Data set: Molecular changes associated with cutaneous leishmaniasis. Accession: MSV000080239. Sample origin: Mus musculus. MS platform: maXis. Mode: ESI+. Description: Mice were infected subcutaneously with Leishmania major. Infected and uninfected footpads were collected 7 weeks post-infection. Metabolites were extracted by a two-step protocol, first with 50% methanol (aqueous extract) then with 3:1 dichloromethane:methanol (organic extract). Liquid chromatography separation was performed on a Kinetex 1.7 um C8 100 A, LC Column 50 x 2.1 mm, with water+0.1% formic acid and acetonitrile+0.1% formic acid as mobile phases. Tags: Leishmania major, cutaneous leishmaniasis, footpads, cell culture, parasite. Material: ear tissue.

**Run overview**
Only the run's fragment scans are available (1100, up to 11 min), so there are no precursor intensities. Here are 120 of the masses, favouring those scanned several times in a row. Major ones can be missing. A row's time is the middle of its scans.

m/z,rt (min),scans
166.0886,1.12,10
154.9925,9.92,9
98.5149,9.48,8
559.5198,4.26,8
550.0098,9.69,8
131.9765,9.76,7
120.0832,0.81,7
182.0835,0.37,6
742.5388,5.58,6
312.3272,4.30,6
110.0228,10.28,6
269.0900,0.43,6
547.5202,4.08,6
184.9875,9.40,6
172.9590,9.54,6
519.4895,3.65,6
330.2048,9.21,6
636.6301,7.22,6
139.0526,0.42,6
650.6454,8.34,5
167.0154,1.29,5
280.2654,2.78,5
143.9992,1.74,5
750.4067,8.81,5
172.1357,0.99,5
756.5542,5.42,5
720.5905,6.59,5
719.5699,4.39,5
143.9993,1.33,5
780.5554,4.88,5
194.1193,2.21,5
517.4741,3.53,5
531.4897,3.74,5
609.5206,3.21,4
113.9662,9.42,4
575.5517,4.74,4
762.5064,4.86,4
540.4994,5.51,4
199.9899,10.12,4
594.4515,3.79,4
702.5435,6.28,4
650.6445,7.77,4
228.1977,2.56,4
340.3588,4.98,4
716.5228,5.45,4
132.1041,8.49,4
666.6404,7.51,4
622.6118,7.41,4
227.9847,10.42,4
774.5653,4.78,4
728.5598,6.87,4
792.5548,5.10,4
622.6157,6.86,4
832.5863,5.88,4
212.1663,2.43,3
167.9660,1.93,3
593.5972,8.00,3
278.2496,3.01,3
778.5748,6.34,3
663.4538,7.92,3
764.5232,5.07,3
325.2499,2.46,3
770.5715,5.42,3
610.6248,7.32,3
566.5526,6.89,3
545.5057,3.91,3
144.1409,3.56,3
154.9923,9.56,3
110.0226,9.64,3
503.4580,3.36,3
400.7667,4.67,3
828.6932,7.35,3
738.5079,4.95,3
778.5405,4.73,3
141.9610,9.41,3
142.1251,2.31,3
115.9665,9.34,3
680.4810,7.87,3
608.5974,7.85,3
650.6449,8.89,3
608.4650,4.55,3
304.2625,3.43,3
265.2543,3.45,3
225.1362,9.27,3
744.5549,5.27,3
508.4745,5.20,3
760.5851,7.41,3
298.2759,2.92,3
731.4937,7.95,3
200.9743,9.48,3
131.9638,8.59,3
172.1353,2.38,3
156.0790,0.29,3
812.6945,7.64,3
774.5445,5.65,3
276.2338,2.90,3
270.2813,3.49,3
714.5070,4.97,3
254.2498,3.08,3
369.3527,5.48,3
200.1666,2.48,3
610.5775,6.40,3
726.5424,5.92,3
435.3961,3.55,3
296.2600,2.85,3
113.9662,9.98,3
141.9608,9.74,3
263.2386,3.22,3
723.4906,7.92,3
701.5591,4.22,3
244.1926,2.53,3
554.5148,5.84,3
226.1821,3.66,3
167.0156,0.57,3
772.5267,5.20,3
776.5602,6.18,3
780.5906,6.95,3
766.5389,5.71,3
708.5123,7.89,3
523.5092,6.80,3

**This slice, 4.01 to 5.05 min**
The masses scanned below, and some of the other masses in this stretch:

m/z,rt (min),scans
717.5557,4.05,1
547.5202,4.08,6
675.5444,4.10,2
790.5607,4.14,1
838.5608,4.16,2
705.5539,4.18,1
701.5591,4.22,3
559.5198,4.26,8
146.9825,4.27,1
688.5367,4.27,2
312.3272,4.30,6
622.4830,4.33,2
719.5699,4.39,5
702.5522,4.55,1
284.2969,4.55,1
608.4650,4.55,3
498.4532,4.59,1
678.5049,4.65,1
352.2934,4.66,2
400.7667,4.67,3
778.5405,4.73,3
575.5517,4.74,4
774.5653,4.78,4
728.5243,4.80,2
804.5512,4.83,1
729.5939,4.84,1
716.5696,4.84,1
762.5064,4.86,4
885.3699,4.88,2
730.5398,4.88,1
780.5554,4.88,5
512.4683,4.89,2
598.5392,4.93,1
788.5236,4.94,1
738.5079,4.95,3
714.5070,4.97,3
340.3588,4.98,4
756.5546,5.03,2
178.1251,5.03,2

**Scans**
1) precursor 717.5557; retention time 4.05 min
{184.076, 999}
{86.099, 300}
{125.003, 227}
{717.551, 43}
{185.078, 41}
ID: Best ion formula, uncertain: C39H78N2O7P+.
Fragment ions: 717.551: precursor; 184.076: C12H10NO+

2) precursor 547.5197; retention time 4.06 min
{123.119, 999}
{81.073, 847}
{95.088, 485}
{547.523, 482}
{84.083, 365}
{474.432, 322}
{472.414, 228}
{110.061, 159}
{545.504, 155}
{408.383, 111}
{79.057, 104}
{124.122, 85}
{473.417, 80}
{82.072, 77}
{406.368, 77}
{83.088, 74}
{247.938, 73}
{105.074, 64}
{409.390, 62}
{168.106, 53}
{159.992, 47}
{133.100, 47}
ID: Best ion formula, uncertain: C35H67N2O2+. Much of the strong signal is not assigned to this ion.

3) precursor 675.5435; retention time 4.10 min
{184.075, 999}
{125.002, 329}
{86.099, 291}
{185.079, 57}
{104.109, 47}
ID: Fragments are those of a sphingomyelin. Mass fits SM 32:1;O2, C37H75N2O6P, as [M+H]+.
Fragment ions: 184.075: C12H10NO+

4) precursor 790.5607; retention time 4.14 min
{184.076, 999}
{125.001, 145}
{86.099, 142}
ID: Likely formula C42H80NO10P ([M+H]+, ion C42H81NO10P+).
Fragment ions: 184.076: C12H10NO+; 125.001: C2H6O4P+

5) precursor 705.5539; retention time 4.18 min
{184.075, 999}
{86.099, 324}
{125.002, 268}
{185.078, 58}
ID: Likely formula C38H77N2O7P ([M+H]+, ion C38H78N2O7P+).
Fragment ions: 184.075: C12H10NO+

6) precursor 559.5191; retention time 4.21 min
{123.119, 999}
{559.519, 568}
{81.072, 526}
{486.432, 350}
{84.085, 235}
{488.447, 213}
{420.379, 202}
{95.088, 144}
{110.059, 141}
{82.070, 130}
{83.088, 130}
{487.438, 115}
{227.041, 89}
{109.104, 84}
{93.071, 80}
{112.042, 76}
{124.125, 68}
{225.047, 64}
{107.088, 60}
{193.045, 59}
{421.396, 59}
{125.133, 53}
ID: Low-mass fragments fit 125.133 C9H17+, 93.071 C7H9+.

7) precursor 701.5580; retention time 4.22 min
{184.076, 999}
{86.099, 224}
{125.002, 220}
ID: SM 34:2;O2, C39H77N2O6P, [M+H]+; sphingomyelin by its class-specific fragments.
Fragment ions: 184.076: C12H10NO+

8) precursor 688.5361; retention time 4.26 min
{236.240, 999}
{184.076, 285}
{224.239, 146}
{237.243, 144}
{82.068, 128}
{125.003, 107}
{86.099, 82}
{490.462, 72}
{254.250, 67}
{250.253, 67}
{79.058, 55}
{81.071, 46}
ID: The ion is C38H74NO9+. Much of the strong signal is not assigned to this ion.

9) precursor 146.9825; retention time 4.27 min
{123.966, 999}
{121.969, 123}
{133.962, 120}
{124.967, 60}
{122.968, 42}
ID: Likely inorganic or metal-containing ion.

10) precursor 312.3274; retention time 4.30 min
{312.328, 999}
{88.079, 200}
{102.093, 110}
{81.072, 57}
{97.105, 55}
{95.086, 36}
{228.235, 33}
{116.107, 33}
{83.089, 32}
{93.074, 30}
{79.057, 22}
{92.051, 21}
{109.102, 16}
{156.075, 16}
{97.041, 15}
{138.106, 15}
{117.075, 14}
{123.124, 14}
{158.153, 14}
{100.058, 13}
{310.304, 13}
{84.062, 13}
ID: Likely formula C20H41NO ([M+H]+, ion C20H42NO+).

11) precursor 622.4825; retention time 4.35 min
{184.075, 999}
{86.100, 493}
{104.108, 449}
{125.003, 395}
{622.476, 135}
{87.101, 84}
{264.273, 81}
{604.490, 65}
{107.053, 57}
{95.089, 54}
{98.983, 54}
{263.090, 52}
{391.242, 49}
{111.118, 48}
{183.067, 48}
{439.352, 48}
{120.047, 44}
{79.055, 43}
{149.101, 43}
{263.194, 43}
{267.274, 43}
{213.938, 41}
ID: Likely formula C33H68NO7P ([M+H]+, ion C33H69NO7P+). Class: Glycerophospholipids.
Fragment ions: 622.476: precursor; 439.352: C23H52O5P+; 111.118: C8H15+; 104.108: C5H14NO+; 98.983: H4O4P+; 79.055: C6H7+

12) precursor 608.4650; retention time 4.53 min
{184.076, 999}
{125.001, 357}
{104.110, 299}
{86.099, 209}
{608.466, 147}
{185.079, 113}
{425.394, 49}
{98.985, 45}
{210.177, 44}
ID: Tentatively the lipid LPC 24:0 (C32H66NO7P, [M+H]+).
Fragment ions: 608.466: precursor; 184.076: C12H10NO+; 125.001: C2H6O4P+; 98.985: H4O4P+

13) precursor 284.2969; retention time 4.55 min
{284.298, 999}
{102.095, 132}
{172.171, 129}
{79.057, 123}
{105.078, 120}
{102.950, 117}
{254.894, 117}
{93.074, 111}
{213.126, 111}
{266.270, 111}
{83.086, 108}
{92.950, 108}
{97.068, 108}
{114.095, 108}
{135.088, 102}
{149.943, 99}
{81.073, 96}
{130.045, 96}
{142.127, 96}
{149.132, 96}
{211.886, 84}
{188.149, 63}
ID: Best ion formula, uncertain: C18H38NO+. A better scan would help confirm this. Much of the strong signal is not assigned to this ion.

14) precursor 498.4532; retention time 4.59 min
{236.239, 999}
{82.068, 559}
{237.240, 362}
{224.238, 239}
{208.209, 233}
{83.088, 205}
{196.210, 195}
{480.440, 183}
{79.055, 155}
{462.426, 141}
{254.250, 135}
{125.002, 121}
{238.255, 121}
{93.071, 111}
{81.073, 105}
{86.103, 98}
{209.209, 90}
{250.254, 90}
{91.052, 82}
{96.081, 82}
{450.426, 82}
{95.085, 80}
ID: Best ion formula, uncertain: C30H60NO4+.
Fragment ions: 480.440: C30H58NO3+ (H2O lost); 254.250: C16H32NO+; 250.254: C17H32N+; 238.255: C16H32N+; 236.239: C16H30N+; 224.238: C15H30N+; 96.081: C6H10N+; 95.085: C7H11+; 93.071: C7H9+; 79.055: C6H7+

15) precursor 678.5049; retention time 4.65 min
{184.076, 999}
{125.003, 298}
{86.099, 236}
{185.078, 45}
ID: Lipid: PC 28:0 (C36H72NO8P, [M+H]+).
Fragment ions: 184.076: C12H10NO+

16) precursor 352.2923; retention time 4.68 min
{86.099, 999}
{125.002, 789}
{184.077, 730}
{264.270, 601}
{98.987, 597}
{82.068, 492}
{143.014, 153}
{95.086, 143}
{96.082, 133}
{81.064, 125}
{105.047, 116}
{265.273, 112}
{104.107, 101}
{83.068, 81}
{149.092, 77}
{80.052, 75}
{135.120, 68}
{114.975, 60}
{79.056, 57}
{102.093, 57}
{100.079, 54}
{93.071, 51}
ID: Low-mass fragments fit 104.107 C5H14NO+, 95.086 C7H11+.

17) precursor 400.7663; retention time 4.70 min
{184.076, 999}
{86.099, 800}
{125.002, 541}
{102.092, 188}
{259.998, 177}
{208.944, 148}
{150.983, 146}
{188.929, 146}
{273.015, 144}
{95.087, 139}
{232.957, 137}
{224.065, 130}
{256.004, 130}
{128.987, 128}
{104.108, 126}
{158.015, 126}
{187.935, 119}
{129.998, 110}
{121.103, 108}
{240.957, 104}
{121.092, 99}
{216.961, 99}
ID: Low-mass fragments fit 104.108 C5H14NO+, 102.092 C5H12NO+, 95.087 C7H11+.

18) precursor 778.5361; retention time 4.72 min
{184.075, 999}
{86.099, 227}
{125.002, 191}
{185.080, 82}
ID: PC 36:6, C44H76NO8P, [M+H]+; phosphatidylcholine by its class-specific fragments. Sum composition; the individual chains are not resolved.
Fragment ions: 184.075: C12H10NO+

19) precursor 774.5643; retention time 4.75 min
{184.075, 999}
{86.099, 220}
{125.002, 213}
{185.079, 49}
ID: The ion is C42H81NO9P+.
Fragment ions: 184.075: C12H10NO+

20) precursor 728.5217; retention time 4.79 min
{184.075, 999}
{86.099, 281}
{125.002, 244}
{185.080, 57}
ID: phosphatidylcholine; PC 32:3; C40H74NO8P; [M+H]+.

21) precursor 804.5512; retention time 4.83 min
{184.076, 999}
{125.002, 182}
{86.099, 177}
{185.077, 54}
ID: Fragments are those of a phosphatidylcholine. Mass fits PC 38:7, C46H78NO8P, as [M+H]+. Only the total of carbons and double bonds is known.
Fragment ions: 184.076: C12H10NO+

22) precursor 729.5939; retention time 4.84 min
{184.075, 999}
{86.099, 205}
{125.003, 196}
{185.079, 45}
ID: [M+H]+ of SM 36:2;O2, C41H81N2O6P (rule-based lipid annotation).
Fragment ions: 184.075: C12H10NO+

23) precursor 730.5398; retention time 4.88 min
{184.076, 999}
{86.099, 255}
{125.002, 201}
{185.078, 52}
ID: phosphatidylcholine; PC 32:2; C40H76NO8P; [M+H]+.
Fragment ions: 184.076: C12H10NO+

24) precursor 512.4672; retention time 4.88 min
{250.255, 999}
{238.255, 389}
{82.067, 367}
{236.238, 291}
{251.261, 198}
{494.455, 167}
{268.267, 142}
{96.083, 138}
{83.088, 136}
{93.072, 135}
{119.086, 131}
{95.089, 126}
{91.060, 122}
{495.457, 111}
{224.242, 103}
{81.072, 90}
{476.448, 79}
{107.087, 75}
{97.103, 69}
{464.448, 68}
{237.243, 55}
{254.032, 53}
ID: The ion is C31H62NO4+.
Fragment ions: 494.455: C31H60NO3+ (H2O lost); 476.448: C31H58NO2+ (2 H2O lost); 464.448: C30H58NO2+ (CH4O2 lost); 250.255: C17H32N+; 238.255: C16H32N+; 236.238: C16H30N+; 119.086: C9H11+; 107.087: C8H11+

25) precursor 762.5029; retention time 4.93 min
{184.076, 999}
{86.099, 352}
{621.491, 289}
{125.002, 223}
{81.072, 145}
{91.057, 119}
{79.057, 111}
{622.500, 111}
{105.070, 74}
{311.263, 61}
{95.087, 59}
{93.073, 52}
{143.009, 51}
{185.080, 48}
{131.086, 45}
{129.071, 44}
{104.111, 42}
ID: Best ion formula, uncertain: C43H73NO8P+. A better scan would help confirm this.
Fragment ions: 621.491: C41H65O4+; 184.076: C12H10NO+; 131.086: C10H11+; 129.071: C10H9+; 105.070: C8H9+; 95.087: C7H11+

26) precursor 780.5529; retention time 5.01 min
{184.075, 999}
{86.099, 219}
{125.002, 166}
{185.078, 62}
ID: PC 36:5, C44H78NO8P, [M+H]+; phosphatidylcholine by its class-specific fragments.
Fragment ions: 184.075: C12H10NO+

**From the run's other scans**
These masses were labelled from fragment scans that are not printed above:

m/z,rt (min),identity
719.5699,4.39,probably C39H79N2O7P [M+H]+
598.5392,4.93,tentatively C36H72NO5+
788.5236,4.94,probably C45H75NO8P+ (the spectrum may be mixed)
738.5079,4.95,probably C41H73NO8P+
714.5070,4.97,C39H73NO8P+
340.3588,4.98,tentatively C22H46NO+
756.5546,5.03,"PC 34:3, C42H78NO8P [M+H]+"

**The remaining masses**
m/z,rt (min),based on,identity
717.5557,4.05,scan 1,tentatively C39H78N2O7P+
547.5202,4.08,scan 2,tentatively C35H67N2O2+ (the spectrum may be mixed)
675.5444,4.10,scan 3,"SM 32:1;O2, C37H75N2O6P [M+H]+"
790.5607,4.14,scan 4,probably C42H80NO10P [M+H]+
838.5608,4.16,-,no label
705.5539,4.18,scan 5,probably C38H77N2O7P [M+H]+
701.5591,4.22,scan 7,"SM 34:2;O2, C39H77N2O6P [M+H]+"
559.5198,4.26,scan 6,no label
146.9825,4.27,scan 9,probably an inorganic or metal-containing ion
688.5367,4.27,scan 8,probably C38H74NO9+ (the spectrum may be mixed)
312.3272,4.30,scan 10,probably C20H41NO [M+H]+
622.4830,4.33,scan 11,probably C33H68NO7P [M+H]+
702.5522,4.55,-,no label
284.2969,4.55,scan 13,tentatively C18H38NO+ (the spectrum may be mixed)
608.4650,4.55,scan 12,"tentatively LPC 24:0, C32H66NO7P [M+H]+"
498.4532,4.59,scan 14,tentatively C30H60NO4+
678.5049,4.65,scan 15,"PC 28:0, C36H72NO8P [M+H]+"
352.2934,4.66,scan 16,no label
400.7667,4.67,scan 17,no label
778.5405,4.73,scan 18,"PC 36:6, C44H76NO8P [M+H]+"
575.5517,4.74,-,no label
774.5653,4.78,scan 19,C42H81NO9P+
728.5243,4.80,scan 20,"PC 32:3, C40H74NO8P [M+H]+"
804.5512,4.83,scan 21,"PC 38:7, C46H78NO8P [M+H]+"
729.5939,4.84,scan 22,"SM 36:2;O2, C41H81N2O6P [M+H]+"
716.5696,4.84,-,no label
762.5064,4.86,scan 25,tentatively C43H73NO8P+
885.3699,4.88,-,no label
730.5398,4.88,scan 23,"PC 32:2, C40H76NO8P [M+H]+"
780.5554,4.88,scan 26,"PC 36:5, C44H78NO8P [M+H]+"
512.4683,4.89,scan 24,C31H62NO4+
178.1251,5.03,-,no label